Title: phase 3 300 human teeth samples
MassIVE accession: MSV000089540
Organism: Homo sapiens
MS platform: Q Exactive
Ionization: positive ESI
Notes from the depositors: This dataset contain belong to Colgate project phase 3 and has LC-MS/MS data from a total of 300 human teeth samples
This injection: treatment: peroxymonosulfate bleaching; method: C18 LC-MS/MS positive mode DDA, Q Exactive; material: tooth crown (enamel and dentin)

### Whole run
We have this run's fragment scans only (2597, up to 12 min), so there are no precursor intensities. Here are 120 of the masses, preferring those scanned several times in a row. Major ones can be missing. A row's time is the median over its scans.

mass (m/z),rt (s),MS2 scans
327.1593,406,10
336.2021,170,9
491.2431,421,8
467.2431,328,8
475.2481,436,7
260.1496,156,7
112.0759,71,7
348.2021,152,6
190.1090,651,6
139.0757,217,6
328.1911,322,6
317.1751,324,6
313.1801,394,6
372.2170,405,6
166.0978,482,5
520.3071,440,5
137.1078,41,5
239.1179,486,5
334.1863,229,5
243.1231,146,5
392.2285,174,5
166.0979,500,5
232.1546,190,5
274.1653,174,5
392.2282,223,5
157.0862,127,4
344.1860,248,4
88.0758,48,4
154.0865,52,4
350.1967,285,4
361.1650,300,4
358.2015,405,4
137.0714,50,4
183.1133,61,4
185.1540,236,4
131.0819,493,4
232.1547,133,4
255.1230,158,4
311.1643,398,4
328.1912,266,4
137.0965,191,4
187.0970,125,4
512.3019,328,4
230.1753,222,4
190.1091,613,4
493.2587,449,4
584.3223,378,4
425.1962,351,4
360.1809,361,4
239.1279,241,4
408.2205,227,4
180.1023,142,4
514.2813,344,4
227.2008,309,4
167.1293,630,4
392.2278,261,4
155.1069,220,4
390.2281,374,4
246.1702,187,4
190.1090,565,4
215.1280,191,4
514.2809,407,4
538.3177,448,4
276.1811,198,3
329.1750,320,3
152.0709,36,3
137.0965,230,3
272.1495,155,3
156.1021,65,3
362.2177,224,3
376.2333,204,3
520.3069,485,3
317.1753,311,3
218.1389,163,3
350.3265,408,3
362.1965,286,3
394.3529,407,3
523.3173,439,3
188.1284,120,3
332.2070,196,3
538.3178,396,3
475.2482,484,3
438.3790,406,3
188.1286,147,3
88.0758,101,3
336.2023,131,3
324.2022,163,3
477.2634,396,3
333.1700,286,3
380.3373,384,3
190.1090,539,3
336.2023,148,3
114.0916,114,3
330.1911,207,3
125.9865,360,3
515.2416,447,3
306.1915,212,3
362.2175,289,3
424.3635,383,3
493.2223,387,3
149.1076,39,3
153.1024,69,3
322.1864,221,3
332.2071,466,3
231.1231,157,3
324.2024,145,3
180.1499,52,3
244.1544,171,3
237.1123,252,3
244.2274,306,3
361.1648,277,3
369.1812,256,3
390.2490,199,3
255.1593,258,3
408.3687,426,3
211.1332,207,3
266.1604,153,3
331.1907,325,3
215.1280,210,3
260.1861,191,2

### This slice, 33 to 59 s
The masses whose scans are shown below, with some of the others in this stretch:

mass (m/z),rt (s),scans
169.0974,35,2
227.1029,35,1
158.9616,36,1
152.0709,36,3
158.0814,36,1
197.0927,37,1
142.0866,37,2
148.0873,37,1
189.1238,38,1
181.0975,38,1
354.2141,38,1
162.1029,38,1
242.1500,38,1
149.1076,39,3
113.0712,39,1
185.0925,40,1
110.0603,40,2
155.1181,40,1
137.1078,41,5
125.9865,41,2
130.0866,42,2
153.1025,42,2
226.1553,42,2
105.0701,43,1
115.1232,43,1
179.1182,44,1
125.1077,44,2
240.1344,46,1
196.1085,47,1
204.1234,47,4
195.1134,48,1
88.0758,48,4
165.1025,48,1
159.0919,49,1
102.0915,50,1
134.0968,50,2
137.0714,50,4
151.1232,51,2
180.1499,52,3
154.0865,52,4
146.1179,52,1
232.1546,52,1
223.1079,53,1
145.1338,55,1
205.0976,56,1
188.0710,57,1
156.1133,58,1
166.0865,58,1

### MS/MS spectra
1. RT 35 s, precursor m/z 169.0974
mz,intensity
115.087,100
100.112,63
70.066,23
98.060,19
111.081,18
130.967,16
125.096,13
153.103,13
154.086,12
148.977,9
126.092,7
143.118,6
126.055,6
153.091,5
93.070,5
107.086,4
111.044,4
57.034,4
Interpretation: Assigned ions: 115.087 C5H11N2O+, 70.066 C4H8N+. The ion is C8H13N2O2+. Estimated probability 0.97.

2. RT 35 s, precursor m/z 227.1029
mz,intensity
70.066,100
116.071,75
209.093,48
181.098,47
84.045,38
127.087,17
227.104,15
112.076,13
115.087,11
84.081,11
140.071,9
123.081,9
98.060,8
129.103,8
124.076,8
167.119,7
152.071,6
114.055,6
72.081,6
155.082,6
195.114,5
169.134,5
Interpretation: Peaks explained: 209.093 C10H13N2O3+, 181.098 C9H13N2O2+, 127.087 C6H11N2O+, 116.071 C5H10NO2+, 84.045 C4H6NO+, 70.066 C4H8N+. Ion C10H15N2O4+, likely [M+H]+ of C10H14N2O4; structure open. Estimated probability 0.97.

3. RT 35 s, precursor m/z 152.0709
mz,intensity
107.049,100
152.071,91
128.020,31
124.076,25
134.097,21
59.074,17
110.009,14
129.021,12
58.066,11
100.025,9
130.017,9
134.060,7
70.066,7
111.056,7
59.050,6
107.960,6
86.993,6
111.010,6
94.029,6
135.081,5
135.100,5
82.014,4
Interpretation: Assigned ions: 134.060 C8H8NO+, 124.076 C7H10NO+, 107.049 C7H7O+. The ion is C8H10NO2+. Estimated probability 1.00.

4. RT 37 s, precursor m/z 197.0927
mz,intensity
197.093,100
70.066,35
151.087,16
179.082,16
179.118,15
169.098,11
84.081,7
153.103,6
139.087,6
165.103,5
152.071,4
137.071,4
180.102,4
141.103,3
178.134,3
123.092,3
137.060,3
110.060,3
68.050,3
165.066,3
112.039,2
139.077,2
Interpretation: Assigned ions: 179.082 C9H11N2O2+, 151.087 C8H11N2O+, 70.066 C4H8N+. The ion is C9H13N2O3+. Estimated probability 0.99.

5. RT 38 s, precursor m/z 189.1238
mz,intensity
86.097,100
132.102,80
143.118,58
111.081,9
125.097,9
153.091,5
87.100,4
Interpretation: Assigned product ions: 143.118 C7H15N2O+, 132.102 C6H14NO2+, 111.081 C7H11O+, 86.097 C5H12N+. Ion C8H17N2O3+, likely [M+H]+ of C8H16N2O3; structure open. Estimated probability 0.96. Class: Carboxylic acids and derivatives.
Candidates for C8H16N2O3 [M+H]+, with the chance of each: Gly-Ile, CCC(C)C(NC(=O)CN)C(=O)O 15%; Gly-Leu, CC(C)CC(NC(=O)CN)C(=O)O 12%; not listed 73%

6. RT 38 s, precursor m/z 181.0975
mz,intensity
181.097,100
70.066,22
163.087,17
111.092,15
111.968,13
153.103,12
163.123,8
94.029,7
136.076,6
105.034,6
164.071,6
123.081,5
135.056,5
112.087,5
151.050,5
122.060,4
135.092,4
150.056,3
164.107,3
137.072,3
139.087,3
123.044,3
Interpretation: Assigned product ions: 163.087 C9H11N2O+, 153.103 C8H13N2O+, 136.076 C8H10NO+, 111.092 C6H11N2+, 94.029 C5H4NO+, 70.066 C4H8N+. The ion is C9H13N2O2+. Estimated probability 0.99.

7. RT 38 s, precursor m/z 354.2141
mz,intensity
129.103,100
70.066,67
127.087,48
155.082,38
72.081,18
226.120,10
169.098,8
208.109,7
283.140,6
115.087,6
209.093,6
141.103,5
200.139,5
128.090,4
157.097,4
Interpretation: Assigned product ions: 155.082 C7H11N2O2+, 129.103 C6H13N2O+, 127.087 C6H11N2O+, 70.066 C4H8N+. Ion C16H28N5O4+, likely [M+H]+ of C16H27N5O4; structure open. Estimated probability 0.96.
Candidates for C16H27N5O4 [M+H]+, with the chance of each: CC(NC(=O)C1CCCN1C(=O)CN)C(=O)NCC(=O)N1CCCC1 (in silico) 9%; CNC(=O)C1CCCN1C(=O)C(C)NC(=O)C1CCCN1C(=O)CN (in silico) 3%; not listed 88%

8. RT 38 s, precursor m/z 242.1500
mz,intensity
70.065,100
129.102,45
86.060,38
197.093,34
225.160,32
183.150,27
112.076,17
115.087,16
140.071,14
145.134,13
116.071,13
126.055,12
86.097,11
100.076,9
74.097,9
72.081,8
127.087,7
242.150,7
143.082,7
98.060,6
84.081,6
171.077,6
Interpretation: Fragment formulas: 197.093 C9H13N2O3+, 183.150 C10H19N2O+, 129.102 C6H13N2O+, 112.076 C6H10NO+, 86.060 C4H8NO+, 70.065 C4H8N+. Tentative composition C11H20N3O3+. Estimated probability 0.75.

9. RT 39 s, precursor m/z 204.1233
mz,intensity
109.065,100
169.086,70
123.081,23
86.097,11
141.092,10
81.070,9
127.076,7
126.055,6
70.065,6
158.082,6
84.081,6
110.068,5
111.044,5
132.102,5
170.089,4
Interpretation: Fragment formulas: 169.086 C9H13O3+, 141.092 C8H13O2+, 109.065 C7H9O+. Ion C9H18NO4+, likely [M+NH4]+ of C9H14O4; structure open. Estimated probability 0.96.
Candidates for C9H14O4 [M+NH4]+, with the chance of each: 3-(2,2-dimethyl-5-oxooxolan-3-yl)propanoic acid, CC1(C)OC(=O)CC1CCC(=O)O 6%; 3-hydroxy-5,5-dimethyl-3-(2-oxopropyl)oxolan-2-one, CC(=O)CC1(O)CC(C)(C)OC1=O 4%; not listed 90%

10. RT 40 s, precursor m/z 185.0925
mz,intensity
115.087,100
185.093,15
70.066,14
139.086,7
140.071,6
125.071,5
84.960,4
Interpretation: Assigned product ions: 140.071 C7H10NO2+, 139.086 C7H11N2O+, 125.071 C6H9N2O+, 115.087 C5H11N2O+, 70.066 C4H8N+. The ion is C8H13N2O3+. Estimated probability 0.99.

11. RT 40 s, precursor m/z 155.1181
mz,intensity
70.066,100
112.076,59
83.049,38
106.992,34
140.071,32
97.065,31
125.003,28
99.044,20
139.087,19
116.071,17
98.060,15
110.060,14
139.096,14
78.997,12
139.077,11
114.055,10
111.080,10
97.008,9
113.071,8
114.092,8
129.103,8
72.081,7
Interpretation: Peaks explained: 112.076 C6H10NO+, 70.066 C4H8N+. The ion is C8H15N2O+. Estimated probability 0.99.

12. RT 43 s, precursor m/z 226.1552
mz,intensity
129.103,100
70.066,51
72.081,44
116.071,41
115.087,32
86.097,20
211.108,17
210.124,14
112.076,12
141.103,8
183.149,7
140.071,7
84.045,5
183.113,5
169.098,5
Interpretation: Fragment formulas: 129.103 C6H13N2O+, 72.081 C4H10N+, 70.066 C4H8N+. The ion is C11H20N3O2+. Estimated probability 0.99.

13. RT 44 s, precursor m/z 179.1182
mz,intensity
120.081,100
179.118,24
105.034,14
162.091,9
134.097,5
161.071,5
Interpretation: Assigned product ions: 162.091 C10H12NO+, 134.097 C9H12N+, 120.081 C8H10N+, 105.034 C7H5O+. The ion is C10H15N2O+. Estimated probability 1.00.

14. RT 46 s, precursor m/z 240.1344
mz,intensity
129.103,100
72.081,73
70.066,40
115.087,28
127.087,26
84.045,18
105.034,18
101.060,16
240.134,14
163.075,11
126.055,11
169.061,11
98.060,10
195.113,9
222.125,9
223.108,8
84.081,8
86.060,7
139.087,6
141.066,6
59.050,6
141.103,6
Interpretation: Fragment formulas: 129.103 C6H13N2O+, 115.087 C5H11N2O+, 72.081 C4H10N+, 70.066 C4H8N+. Ion C11H18N3O3+, likely [M+H]+ of C11H17N3O3; structure open. Estimated probability 0.76.
Candidates for C11H17N3O3 [M+H]+, with the chance of each: O=C1CCC(C(=O)NCC(=O)N2CCCC2)N1 21%; not listed 79%

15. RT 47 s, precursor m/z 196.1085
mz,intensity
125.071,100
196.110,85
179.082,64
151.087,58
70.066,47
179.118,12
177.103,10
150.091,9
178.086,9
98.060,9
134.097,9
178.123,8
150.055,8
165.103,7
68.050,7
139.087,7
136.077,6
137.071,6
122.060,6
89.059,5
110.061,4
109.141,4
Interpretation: Tentative composition C9H14N3O2+. Estimated probability 0.89.

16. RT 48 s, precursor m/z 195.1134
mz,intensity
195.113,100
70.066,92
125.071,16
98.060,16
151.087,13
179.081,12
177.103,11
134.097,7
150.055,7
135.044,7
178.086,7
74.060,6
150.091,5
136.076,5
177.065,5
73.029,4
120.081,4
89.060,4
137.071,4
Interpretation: Assigned product ions: 125.071 C6H9N2O+, 70.066 C4H8N+. The ion is C10H15N2O2+. Estimated probability 0.99.

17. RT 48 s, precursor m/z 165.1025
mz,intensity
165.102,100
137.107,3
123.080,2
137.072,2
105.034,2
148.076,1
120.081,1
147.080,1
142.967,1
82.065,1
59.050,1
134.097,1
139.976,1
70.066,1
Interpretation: The ion is C9H13N2O+. Estimated probability 0.99.

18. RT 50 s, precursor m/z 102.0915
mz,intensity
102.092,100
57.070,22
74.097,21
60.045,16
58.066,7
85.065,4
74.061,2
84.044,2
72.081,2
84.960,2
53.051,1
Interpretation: Assigned product ions: 85.065 C5H9O+, 74.097 C4H12N+, 74.061 C3H8NO+, 60.045 C2H6NO+, 58.066 C3H8N+, 57.070 C4H9+. The ion is C5H12NO+. Estimated probability 1.00.

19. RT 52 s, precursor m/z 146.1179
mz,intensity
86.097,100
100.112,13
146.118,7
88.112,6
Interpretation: Assigned product ions: 100.112 C6H14N+, 88.112 C5H14N+, 86.097 C5H12N+. The ion is C7H16NO2+. Estimated probability 1.00. Class: Carboxylic acids and derivatives.

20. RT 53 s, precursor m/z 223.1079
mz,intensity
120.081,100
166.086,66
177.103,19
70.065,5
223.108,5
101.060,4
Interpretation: Peaks explained: 177.103 C10H13N2O+, 166.086 C9H12NO2+, 120.081 C8H10N+. Glycyl-L-phenylalanine, C11H14N2O3, [M+H]+, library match (level 2). SMILES NCC(=O)NC(Cc1ccccc1)C(=O)O

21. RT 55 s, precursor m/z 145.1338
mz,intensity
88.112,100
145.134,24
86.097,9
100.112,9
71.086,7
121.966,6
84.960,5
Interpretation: Ion C7H17N2O+, likely [M+H]+ of C7H16N2O; structure open. Estimated probability 0.97.

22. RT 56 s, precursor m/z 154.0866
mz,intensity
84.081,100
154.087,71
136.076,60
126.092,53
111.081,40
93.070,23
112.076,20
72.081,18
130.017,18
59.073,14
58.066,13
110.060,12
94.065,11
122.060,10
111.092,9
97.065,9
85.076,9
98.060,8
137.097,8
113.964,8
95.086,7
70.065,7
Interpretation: Fragment formulas: 136.076 C8H10NO+, 84.081 C5H10N+. The ion is C8H12NO2+. Estimated probability 0.99.

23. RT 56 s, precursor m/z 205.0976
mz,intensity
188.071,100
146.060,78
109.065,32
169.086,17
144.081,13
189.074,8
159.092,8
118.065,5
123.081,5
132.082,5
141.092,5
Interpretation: Losses: H3N (ammonia) to 188.071, CH2O2 (formic acid (or H2O + CO)) to 159.092. Diagnostic: 159.092 tryptophan immonium. Formula C11H12N2O2, ion [M+H]+. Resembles Tryptophan (NC(Cc1c[nH]c2ccccc12)C(=O)O) but not peak for peak; possibly an isomer. Alternative with the same formula: O=C(O)CNCc1c[nH]c2ccccc12.

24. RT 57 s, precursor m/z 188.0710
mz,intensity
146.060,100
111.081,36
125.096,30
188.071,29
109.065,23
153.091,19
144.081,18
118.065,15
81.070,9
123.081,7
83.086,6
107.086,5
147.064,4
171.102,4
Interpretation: Appears at about the same time as scan 23, and together they fit one molecule, C11H12N2O2, as [M+H]+ there and [M+H-NH3]+ here. So this ion is probably C11H10NO2+.

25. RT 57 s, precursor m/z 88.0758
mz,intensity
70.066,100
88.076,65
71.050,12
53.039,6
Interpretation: Fragments: 71.050 C4H7O+, 70.066 C4H8N+, 53.039 C4H5+. Ion C4H10NO+, likely [M+H]+ of C4H9NO; structure open. Estimated probability 0.96.
Candidates for C4H9NO [M+H]+, with the chance of each: 3-iminobutan-2-ol, CC(=N)C(C)O 12%; 4-iminobutan-2-ol, CC(O)CC=N 8%; 4-iminobutan-1-ol, N=CCCCO 5%; not listed 75%

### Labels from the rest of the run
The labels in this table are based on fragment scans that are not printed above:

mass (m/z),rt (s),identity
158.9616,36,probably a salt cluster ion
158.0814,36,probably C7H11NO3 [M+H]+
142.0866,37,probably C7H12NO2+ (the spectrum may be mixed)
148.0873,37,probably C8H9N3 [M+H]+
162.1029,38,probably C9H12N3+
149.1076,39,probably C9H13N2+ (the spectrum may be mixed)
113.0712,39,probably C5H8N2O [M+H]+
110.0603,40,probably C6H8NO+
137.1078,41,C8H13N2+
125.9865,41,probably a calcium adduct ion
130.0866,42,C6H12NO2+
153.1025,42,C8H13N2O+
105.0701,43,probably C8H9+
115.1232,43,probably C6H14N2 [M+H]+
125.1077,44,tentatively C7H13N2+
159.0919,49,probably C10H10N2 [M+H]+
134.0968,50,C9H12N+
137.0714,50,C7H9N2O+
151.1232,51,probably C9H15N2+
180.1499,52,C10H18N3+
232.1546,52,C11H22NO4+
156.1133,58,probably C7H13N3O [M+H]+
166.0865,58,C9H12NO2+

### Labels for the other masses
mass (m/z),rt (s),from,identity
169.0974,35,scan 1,C8H13N2O2+
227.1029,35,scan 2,probably C10H14N2O4 [M+H]+
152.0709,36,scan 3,C8H10NO2+
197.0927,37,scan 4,C9H13N2O3+
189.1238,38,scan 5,probably C8H16N2O3 [M+H]+
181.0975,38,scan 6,C9H13N2O2+
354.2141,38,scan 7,probably C16H27N5O4 [M+H]+
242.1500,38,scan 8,tentatively C11H20N3O3+
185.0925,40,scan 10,C8H13N2O3+
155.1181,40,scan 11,C8H15N2O+
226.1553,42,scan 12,C11H20N3O2+
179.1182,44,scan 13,C10H15N2O+
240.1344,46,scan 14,probably C11H17N3O3 [M+H]+
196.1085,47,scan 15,tentatively C9H14N3O2+
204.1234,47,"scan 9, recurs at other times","probably C9H14O4 [M+NH4]+ (perhaps background, or a peak's tail)"
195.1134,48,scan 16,C10H15N2O2+
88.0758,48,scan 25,probably C4H9NO [M+H]+
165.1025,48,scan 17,C9H13N2O+
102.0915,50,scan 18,C5H12NO+
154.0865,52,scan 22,C8H12NO2+
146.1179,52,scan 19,C7H16NO2+
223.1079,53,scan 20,"putatively Glycyl-L-phenylalanine, C11H14N2O3 [M+H]+"
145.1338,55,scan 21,probably C7H16N2O [M+H]+
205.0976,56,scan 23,"tentatively Tryptophan or an isomer, C11H12N2O2 [M+H]+"
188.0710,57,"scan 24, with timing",probably [M+H-NH3]+ of the molecule that gives 205.0976 (tentatively Tryptophan or an isomer)

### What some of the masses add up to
- At 56 s, 2 masses probably come from one molecule, tentatively Tryptophan or an isomer (C11H12N2O2): 205.0976 [M+H]+ and 188.0710 [M+H-NH3]+.